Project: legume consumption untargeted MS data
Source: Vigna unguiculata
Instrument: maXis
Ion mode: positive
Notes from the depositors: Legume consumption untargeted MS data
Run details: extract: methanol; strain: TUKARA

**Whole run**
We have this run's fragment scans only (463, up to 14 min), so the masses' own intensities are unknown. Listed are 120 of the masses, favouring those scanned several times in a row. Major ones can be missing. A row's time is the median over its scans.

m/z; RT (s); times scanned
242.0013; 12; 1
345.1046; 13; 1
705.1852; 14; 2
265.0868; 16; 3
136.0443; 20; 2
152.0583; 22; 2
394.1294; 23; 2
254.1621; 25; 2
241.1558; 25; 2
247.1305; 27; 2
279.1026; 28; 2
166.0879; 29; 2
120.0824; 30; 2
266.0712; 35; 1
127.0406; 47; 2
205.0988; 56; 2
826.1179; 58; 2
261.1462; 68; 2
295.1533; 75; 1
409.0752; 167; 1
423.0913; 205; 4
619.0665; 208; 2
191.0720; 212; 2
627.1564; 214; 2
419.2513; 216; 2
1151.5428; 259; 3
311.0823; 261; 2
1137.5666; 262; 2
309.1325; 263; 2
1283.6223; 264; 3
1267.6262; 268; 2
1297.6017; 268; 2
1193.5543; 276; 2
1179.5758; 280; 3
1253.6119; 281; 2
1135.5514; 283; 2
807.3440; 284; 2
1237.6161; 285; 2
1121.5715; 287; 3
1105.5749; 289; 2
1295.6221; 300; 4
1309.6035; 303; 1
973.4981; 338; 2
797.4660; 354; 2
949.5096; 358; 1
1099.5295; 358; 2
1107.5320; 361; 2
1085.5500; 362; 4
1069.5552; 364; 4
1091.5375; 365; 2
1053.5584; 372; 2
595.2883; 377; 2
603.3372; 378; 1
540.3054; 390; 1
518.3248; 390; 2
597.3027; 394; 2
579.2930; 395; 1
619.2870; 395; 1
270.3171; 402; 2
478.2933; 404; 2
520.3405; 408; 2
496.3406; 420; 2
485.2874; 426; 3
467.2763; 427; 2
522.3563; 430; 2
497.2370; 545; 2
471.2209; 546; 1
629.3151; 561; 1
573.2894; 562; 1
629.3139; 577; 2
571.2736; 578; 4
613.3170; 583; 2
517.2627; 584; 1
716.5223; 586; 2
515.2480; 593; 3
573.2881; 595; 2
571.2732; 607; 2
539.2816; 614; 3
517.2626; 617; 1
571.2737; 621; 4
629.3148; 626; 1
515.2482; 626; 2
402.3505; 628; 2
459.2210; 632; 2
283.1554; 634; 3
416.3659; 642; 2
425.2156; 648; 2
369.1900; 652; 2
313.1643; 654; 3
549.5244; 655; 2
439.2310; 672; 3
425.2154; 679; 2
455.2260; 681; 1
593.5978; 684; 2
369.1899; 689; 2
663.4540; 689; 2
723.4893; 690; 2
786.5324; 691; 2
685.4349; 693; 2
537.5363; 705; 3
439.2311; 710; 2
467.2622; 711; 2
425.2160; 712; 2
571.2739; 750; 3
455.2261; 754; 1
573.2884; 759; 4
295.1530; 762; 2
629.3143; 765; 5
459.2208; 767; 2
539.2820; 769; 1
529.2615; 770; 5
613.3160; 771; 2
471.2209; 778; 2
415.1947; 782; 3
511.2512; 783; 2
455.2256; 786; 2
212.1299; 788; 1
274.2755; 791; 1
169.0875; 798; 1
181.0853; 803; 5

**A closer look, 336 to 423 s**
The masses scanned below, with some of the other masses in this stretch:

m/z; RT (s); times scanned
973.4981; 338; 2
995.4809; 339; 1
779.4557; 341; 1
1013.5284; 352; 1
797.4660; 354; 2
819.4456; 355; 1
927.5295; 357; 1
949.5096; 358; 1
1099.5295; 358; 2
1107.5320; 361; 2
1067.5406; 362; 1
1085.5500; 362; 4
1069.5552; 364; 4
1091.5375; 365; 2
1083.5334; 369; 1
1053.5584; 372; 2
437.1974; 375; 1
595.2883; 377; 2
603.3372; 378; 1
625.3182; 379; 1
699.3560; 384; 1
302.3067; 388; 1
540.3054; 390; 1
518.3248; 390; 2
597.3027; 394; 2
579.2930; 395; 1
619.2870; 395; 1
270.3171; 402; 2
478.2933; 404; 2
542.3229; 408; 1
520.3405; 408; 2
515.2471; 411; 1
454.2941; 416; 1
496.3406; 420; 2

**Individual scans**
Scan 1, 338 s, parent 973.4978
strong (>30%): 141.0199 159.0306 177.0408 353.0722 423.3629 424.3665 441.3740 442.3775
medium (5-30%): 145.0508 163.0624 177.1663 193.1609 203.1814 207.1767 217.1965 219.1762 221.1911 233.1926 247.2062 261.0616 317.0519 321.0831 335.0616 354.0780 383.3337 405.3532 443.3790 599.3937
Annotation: C48H77O20+; most likely C48H76O20 as [M+H]+. No structure assigned.
Annotated peaks:
- 599.3937 C36H55O7+
- 441.3740 C30H49O2+
- 423.3629 C30H47O+
- 405.3532 C30H45+
- 383.3337 C27H43O+
- 317.0519 C12H13O10+
- 261.0616 C10H13O8+
- 247.2062 C17H27O+
- 233.1926 C16H25O+
- 221.1911 C15H25O+
- 219.1762 C15H23O+
- 217.1965 C16H25+
- 207.1767 C14H23O+
- 203.1814 C15H23+
- 193.1609 C13H21O+
- 177.1663 C13H21+
- 177.0408 C6H9O6+
- 163.0624 C6H11O5+
- 159.0306 C6H7O5+
- 145.0508 C6H9O4+
- 141.0199 C6H5O4+

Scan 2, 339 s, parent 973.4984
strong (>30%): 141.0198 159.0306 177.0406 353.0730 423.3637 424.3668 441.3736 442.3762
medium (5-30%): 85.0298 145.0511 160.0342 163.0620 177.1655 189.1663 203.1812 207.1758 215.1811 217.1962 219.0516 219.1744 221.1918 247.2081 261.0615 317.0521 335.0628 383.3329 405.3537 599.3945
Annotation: C48H77O20+; most likely C48H76O20 as [M+H]+. No structure assigned.
Annotated peaks:
- 599.3945 C36H55O7+
- 441.3736 C30H49O2+
- 423.3637 C30H47O+
- 405.3537 C30H45+
- 383.3329 C27H43O+
- 335.0628 C12H15O11+
- 317.0521 C12H13O10+
- 261.0615 C10H13O8+
- 247.2081 C17H27O+
- 221.1918 C15H25O+
- 219.1744 C15H23O+
- 219.0516 C8H11O7+
- 217.1962 C16H25+
- 215.1811 C16H23+
- 207.1758 C14H23O+
- 203.1812 C15H23+
- 189.1663 C14H21+
- 177.1655 C13H21+
- 177.0406 C6H9O6+
- 163.0620 C6H11O5+
- 159.0306 C6H7O5+
- 145.0511 C6H9O4+
- 141.0198 C6H5O4+
- 85.0298 C4H5O2+

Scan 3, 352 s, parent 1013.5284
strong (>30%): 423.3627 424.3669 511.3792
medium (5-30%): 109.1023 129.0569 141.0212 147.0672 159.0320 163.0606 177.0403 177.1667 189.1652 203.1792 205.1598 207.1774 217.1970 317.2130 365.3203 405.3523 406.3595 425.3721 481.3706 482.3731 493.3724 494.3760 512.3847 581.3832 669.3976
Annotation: C51H81O20+; most likely C51H80O20 as [M+H]+. No structure assigned. Likely class: Prenol lipids.
Annotated peaks:
- 669.3976 C35H57O12+
- 581.3832 C36H53O6+
- 511.3792 C33H51O4+
- 493.3724 C33H49O3+
- 481.3706 C32H49O3+
- 423.3627 C30H47O+
- 405.3523 C30H45+
- 365.3203 C27H41+
- 317.2130 C20H29O3+
- 217.1970 C16H25+
- 207.1774 C14H23O+
- 205.1598 C14H21O+
- 189.1652 C14H21+
- 177.1667 C13H21+
- 177.0403 C6H9O6+
- 163.0606 C6H11O5+
- 159.0320 C6H7O5+
- 147.0672 C6H11O4+
- 141.0212 C6H5O4+
- 129.0569 C6H9O3+
- 109.1023 C8H13+
Chance of each structure for C51H80O20 [M+H]+:
- CC1OC(OC2C(OC3C(OC4CCC5(C)C(CCC6(C)C5CC=C5C7CC(C)(C)CC(OC=CC(=O)O)C7(C)CCC56C)C4(C)CO)OC(C(=O)O)C(O)C3O)OC(CO)C(O)C2O)C(O)C(O)C1O, p=0.45
- none of these, p=0.55

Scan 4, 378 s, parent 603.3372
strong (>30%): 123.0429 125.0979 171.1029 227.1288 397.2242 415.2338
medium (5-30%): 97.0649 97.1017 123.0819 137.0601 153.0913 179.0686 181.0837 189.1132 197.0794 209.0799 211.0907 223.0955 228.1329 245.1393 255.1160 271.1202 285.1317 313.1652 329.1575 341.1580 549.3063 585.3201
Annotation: Mass differences fit 3 H2O to 549.3063. Fragments with one fitting formula: 97.1017 C7H13+.

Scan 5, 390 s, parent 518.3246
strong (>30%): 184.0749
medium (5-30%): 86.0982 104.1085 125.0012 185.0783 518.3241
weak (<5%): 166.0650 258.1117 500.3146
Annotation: Level 3: LPC 18:3 | C26H48NO7P | [M+H]+.
Annotated peaks:
- 518.3241 C26H49NO7P+ (precursor)
- 184.0749 C5H15NO4P+
- 125.0012 C2H6O4P+
- 104.1085 C5H14NO+
- 86.0982 C5H12N+

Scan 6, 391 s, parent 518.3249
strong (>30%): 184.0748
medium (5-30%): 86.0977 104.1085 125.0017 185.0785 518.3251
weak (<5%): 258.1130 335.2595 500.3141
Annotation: Lipid: LPC 18:3 (C26H48NO7P, [M+H]+). Double-bond position and branching are not determined.
Annotated peaks:
- 518.3251 C26H49NO7P+ (precursor)
- 184.0748 C5H15NO4P+
- 125.0017 C2H6O4P+
- 104.1085 C5H14NO+
- 86.0977 C5H12N+

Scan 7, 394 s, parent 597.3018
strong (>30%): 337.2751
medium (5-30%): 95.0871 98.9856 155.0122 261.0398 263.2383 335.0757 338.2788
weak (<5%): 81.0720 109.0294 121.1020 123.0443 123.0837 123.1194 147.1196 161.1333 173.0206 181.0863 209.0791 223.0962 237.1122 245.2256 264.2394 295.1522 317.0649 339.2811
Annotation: Tentatively the lipid LPI 18:2 (C27H49O12P, [M+H]+).
Annotated peaks:
- 337.2751 C21H37O3+
- 335.0757 C9H20O11P+
- 263.2383 C18H31O+
- 155.0122 C3H8O5P+
- 98.9856 H4O4P+
- 95.0871 C7H11+

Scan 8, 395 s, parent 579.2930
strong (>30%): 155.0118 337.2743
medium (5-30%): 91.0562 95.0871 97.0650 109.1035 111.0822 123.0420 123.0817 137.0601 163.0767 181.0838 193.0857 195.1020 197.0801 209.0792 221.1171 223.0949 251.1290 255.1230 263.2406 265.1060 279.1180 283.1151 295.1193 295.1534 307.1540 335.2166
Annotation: Fragments with one fitting formula: 109.1035 C8H13+, 95.0871 C7H11+.

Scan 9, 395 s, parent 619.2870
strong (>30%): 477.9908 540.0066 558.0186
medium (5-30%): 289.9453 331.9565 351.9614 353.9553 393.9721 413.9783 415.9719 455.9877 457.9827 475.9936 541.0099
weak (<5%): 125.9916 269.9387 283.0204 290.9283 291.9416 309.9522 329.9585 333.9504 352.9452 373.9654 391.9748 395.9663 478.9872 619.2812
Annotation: Comes out with scan 7, and the two masses fit one molecule, C27H49O12P, as [M+H]+ there and [M+Na]+ here. That would make the ion C27H49NaO12P+.

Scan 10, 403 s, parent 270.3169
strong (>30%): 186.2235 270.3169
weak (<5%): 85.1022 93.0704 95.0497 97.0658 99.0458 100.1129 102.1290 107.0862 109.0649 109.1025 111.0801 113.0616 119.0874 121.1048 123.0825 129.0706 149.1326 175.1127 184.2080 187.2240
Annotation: Ion formula C18H40N+; adduct and structure open. Likely class: Organonitrogen compounds.
Annotated peaks:
- 270.3169 C18H40N+ (precursor)
- 186.2235 C12H28N+ (C6H12 lost)
- 184.2080 C12H26N+ (C6H14 lost)
- 85.1022 C6H13+

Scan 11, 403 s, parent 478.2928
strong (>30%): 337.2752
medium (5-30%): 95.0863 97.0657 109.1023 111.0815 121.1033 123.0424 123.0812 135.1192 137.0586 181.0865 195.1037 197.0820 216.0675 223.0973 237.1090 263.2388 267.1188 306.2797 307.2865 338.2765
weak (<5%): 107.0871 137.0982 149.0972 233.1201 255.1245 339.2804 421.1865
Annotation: Fragments are those of a lysophosphatidylethanolamine. Mass fits LPE 18:2, C23H44NO7P, as [M+H]+.
Annotated peaks:
- 337.2752 C21H37O3+
- 306.2797 C20H36NO+
- 263.2388 C18H31O+
- 233.1201 C14H17O3+
- 223.0973 C12H15O4+
- 181.0865 C10H13O3+
- 149.0972 C10H13O+
- 137.0982 C9H13O+
- 135.1192 C10H15+
- 121.1033 C9H13+
- 111.0815 C7H11O+
- 109.1023 C8H13+
- 107.0871 C8H11+
- 97.0657 C6H9O+
- 95.0863 C7H11+

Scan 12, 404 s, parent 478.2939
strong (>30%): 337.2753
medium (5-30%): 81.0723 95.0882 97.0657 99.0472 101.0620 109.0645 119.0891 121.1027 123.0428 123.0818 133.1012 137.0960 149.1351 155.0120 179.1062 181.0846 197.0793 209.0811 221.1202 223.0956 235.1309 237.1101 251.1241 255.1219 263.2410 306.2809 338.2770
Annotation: Lipid: LPE 18:2 (C23H44NO7P, [M+H]+). The chain is known only by its carbons and double bonds.
Annotated peaks:
- 337.2753 C21H37O3+
- 306.2809 C20H36NO+
- 263.2410 C18H31O+
- 221.1202 C13H17O3+
- 155.0120 C3H8O5P+
- 149.1351 C11H17+
- 137.0960 C9H13O+
- 133.1012 C10H13+
- 121.1027 C9H13+
- 109.0645 C7H9O+
- 101.0620 C5H9O2+
- 97.0657 C6H9O+
- 95.0882 C7H11+
- 81.0723 C6H9+

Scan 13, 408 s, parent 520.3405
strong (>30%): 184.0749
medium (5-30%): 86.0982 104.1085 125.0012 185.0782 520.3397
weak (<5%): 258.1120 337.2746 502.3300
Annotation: lysophosphatidylcholine; LPC 18:2; C26H50NO7P; [M+H]+.
Annotated peaks:
- 520.3397 C26H51NO7P+ (precursor)
- 502.3300 C26H49NO6P+ (H2O lost)
- 184.0749 C5H15NO4P+
- 125.0012 C2H6O4P+
- 104.1085 C5H14NO+
- 86.0982 C5H12N+

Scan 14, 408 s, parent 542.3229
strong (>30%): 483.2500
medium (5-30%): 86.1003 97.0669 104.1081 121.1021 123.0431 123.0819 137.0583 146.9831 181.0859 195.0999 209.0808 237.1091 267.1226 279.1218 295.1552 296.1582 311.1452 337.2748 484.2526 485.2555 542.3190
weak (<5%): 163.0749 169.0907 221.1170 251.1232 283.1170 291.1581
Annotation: Comes out with scan 13, and together they fit one molecule, C26H50NO7P, as [M+H]+ there and [M+Na]+ here. Tentatively the lipid LPC 18:2 (C26H50NO7P, [M+Na]+).
Annotated peaks:
- 483.2500 C23H41NaO7P+ (C3H9N lost)
- 311.1452 C14H25NaO4P+
- 291.1581 C15H24NaO4+
- 163.0749 C8H12NaO2+
- 146.9831 C2H5NaO4P+
- 121.1021 C9H13+
- 104.1081 C5H14NO+
- 97.0669 C6H9O+

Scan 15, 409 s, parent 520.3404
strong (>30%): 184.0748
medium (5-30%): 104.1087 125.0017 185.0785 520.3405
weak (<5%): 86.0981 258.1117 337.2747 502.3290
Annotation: [M+H]+ of LPC 18:2, C26H50NO7P (rule-based lipid annotation). The chain is known only by its carbons and double bonds.
Annotated peaks:
- 520.3405 C26H51NO7P+ (precursor)
- 502.3290 C26H49NO6P+ (H2O lost)
- 184.0748 C5H15NO4P+
- 125.0017 C2H6O4P+
- 104.1087 C5H14NO+
- 86.0981 C5H12N+

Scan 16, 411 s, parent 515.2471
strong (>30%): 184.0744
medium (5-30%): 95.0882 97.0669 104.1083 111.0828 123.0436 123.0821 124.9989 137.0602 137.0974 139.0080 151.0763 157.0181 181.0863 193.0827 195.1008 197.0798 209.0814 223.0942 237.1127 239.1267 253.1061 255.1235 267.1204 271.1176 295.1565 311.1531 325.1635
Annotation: Fragments with one fitting formula: 104.1083 C5H14NO+, 95.0882 C7H11+. Possible markers: 104.1083 (choline).

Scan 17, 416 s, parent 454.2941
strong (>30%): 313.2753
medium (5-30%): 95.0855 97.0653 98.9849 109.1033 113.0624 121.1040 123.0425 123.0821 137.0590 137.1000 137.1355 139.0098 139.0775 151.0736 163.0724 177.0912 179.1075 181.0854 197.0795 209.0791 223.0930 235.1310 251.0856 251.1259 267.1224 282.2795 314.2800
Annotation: Lipid: LPE 16:0 (C21H44NO7P, [M+H]+).
Annotated peaks:
- 313.2753 C19H37O3+
- 282.2795 C18H36NO+
- 179.1075 C11H15O2+
- 177.0912 C11H13O2+
- 139.0775 C8H11O2+
- 137.1355 C10H17+
- 121.1040 C9H13+
- 113.0624 C6H9O2+
- 109.1033 C8H13+
- 98.9849 H4O4P+
- 97.0653 C6H9O+
- 95.0855 C7H11+

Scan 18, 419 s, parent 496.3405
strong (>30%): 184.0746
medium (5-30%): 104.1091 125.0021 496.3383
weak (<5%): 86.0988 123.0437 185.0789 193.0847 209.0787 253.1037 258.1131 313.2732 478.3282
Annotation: Lipid: LPC 16:0 (C24H50NO7P, [M+H]+). The spectrum gives chain length, not branching or attachment site.
Annotated peaks:
- 184.0746 C5H15NO4P+
- 125.0021 C2H6O4P+
- 104.1091 C5H14NO+

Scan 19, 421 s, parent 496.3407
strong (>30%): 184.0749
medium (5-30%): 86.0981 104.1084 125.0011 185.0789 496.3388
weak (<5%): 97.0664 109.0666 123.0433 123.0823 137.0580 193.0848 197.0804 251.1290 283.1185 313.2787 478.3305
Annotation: [M+H]+ of LPC 16:0, C24H50NO7P (rule-based lipid annotation).
Annotated peaks:
- 478.3305 C24H49NO6P+ (H2O lost)
- 313.2787 C19H37O3+
- 184.0749 C5H15NO4P+
- 125.0011 C2H6O4P+
- 104.1084 C5H14NO+
- 86.0981 C5H12N+

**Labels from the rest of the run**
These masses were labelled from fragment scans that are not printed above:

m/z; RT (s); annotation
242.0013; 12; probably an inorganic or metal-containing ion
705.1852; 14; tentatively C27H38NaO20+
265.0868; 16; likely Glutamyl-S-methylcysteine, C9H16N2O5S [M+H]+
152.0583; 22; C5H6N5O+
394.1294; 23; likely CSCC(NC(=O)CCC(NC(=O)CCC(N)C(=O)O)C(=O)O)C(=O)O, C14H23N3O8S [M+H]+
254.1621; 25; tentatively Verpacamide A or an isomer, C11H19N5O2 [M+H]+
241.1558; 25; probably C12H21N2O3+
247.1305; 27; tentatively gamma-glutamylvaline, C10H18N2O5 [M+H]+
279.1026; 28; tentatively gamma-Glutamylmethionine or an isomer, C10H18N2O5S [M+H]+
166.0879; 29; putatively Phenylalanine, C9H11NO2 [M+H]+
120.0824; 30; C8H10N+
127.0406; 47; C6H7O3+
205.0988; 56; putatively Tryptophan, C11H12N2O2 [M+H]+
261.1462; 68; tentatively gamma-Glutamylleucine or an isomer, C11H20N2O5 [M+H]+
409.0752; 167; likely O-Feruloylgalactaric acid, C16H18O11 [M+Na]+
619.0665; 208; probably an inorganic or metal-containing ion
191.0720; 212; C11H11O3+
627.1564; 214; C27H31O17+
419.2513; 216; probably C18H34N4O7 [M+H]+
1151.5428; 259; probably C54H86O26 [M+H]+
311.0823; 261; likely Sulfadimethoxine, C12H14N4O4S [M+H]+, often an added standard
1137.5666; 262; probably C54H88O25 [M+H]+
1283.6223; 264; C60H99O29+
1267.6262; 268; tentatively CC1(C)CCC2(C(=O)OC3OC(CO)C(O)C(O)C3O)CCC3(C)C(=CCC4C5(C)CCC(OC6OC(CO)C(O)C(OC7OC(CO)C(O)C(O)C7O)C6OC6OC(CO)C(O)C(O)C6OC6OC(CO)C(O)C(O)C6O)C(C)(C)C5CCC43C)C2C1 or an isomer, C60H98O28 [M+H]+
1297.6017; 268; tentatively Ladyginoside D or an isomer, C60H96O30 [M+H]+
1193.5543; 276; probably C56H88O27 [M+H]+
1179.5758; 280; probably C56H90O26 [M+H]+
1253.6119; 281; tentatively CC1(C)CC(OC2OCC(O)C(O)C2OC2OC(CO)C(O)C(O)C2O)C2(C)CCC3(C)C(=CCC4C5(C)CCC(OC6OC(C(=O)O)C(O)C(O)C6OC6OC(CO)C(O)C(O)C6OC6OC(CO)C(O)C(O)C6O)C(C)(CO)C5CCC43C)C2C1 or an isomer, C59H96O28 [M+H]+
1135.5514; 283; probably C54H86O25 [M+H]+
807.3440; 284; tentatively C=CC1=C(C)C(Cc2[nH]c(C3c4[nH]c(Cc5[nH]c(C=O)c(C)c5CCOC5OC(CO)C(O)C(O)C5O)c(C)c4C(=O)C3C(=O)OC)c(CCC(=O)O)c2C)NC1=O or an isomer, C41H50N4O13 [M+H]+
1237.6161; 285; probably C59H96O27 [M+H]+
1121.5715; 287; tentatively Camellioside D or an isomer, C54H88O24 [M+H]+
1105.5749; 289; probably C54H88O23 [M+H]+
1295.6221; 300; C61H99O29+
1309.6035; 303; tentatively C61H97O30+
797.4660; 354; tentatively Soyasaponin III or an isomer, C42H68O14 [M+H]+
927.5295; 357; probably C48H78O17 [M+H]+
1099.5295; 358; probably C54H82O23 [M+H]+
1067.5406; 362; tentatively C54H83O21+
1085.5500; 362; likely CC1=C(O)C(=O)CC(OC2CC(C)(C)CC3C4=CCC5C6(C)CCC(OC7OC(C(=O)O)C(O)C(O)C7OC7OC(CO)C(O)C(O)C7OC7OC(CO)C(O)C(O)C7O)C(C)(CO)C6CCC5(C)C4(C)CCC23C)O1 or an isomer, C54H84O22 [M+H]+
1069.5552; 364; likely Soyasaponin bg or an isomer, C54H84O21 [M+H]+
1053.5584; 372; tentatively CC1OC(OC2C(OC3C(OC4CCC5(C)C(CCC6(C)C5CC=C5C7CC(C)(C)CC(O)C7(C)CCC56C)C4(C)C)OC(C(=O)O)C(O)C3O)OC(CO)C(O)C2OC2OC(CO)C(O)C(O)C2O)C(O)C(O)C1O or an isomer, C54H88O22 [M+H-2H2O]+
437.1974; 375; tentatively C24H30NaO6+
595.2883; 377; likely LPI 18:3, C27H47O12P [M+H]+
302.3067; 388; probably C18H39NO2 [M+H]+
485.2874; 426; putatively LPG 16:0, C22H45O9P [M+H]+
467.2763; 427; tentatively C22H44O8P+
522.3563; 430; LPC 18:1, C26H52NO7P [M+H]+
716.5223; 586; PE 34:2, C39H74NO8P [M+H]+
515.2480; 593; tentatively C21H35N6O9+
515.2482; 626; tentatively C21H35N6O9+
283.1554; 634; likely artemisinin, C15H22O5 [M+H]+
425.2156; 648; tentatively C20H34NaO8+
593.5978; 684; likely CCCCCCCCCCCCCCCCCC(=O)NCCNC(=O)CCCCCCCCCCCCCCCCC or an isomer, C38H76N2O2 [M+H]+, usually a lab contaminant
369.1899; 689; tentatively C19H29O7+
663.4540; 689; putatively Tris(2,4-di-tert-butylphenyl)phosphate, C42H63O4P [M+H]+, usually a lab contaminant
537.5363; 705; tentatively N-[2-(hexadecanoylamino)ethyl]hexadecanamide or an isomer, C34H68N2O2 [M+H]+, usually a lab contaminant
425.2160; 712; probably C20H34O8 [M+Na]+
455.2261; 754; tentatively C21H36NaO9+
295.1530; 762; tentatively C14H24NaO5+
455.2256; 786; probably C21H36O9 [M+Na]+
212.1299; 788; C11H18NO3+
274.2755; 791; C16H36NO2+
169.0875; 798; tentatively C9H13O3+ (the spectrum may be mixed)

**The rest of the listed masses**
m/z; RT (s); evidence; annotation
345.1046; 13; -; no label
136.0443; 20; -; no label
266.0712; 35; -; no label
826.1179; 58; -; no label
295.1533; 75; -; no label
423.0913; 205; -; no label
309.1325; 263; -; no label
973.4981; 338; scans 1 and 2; probably C48H76O20 [M+H]+
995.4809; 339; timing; probably [M+Na]+ of the molecule that gives 973.4981 (C48H76O20)
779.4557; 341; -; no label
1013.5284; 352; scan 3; probably C51H80O20 [M+H]+
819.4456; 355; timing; probably [M+Na]+ of the molecule that gives 797.4660 (tentatively Soyasaponin III or an isomer)
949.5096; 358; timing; probably [M+Na]+ of the molecule that gives 927.5295 (C48H78O17)
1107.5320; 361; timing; probably [M+Na]+ of the molecule that gives 1085.5500 (C54H84O22)
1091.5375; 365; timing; probably [M+Na]+ of the molecule that gives 1069.5552 (likely Soyasaponin bg or an isomer)
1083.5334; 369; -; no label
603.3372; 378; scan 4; no label
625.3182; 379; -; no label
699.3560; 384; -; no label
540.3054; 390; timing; probably [M+Na]+ of the molecule that gives 518.3248 (LPC 18:3)
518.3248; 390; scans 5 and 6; LPC 18:3, C26H48NO7P [M+H]+
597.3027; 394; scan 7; tentatively LPI 18:2, C27H49O12P [M+H]+
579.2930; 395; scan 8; no label
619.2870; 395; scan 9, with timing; probably [M+Na]+ of the molecule that gives 597.3027 (tentatively LPI 18:2)
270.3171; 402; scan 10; C18H40N+
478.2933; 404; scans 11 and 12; LPE 18:2, C23H44NO7P [M+H]+
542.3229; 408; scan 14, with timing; probably [M+Na]+ of the molecule that gives 520.3405 (LPC 18:2)
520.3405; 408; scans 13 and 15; LPC 18:2, C26H50NO7P [M+H]+
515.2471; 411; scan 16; no label
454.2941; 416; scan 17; LPE 16:0, C21H44NO7P [M+H]+
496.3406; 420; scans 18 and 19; LPC 16:0, C24H50NO7P [M+H]+
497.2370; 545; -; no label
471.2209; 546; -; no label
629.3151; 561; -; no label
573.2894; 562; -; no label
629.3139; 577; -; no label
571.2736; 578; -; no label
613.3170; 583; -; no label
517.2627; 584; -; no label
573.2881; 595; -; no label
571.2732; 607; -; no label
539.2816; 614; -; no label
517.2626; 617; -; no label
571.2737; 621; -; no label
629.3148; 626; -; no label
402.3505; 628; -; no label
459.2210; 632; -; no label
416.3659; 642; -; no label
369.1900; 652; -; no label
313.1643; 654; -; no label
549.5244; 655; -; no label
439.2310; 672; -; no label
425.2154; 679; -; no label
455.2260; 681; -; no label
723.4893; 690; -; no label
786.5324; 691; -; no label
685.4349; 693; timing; probably [M+Na]+ of the molecule that gives 663.4540 (putatively Tris(2,4-di-tert-butylphenyl)phosphate), usually a lab contaminant
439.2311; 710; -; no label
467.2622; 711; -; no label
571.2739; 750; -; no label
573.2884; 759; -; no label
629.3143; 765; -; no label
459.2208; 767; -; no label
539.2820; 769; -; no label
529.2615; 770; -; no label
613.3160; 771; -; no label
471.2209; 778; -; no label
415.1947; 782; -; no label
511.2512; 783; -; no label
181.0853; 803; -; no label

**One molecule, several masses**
- At 338 s, 2 masses probably come from one molecule, C48H76O20: 973.4981 [M+H]+ and 995.4809 [M+Na]+.
- At 354 s, 2 masses probably come from one molecule, tentatively Soyasaponin III or an isomer (C42H68O14): 797.4660 [M+H]+ and 819.4456 [M+Na]+.
- At 357 s, 2 masses probably come from one molecule, C48H78O17: 927.5295 [M+H]+ and 949.5096 [M+Na]+.
- At 362 s, 2 masses probably come from one molecule, likely CC1=C(O)C(=O)CC(OC2CC(C)(C)CC3C4=CCC5C6(C)CCC(OC7OC(C(=O)O)C(O)C(O)C7OC7OC(CO)C(O)C(O)C7OC7OC(CO)C(O)C(O)C7O)C(C)(CO)C6CCC5(C)C4(C)CCC23C)O1 or an isomer (C54H84O22): 1085.5500 [M+H]+ and 1107.5320 [M+Na]+.
- At 364 s, 2 masses probably come from one molecule, likely Soyasaponin bg or an isomer (C54H84O21): 1069.5552 [M+H]+ and 1091.5375 [M+Na]+.
- At 390 s, 2 masses probably come from one molecule, LPC 18:3 (C26H48NO7P): 518.3248 [M+H]+ and 540.3054 [M+Na]+.
- At 394 s, 2 masses probably come from one molecule, tentatively LPI 18:2 (C27H49O12P): 597.3027 [M+H]+ and 619.2870 [M+Na]+.
- At 408 s, 2 masses probably come from one molecule, LPC 18:2 (C26H50NO7P): 520.3405 [M+H]+ and 542.3229 [M+Na]+.
- At 689 s, 2 masses probably come from one molecule, putatively Tris(2,4-di-tert-butylphenyl)phosphate (C42H63O4P), usually a lab contaminant: 663.4540 [M+H]+ and 685.4349 [M+Na]+.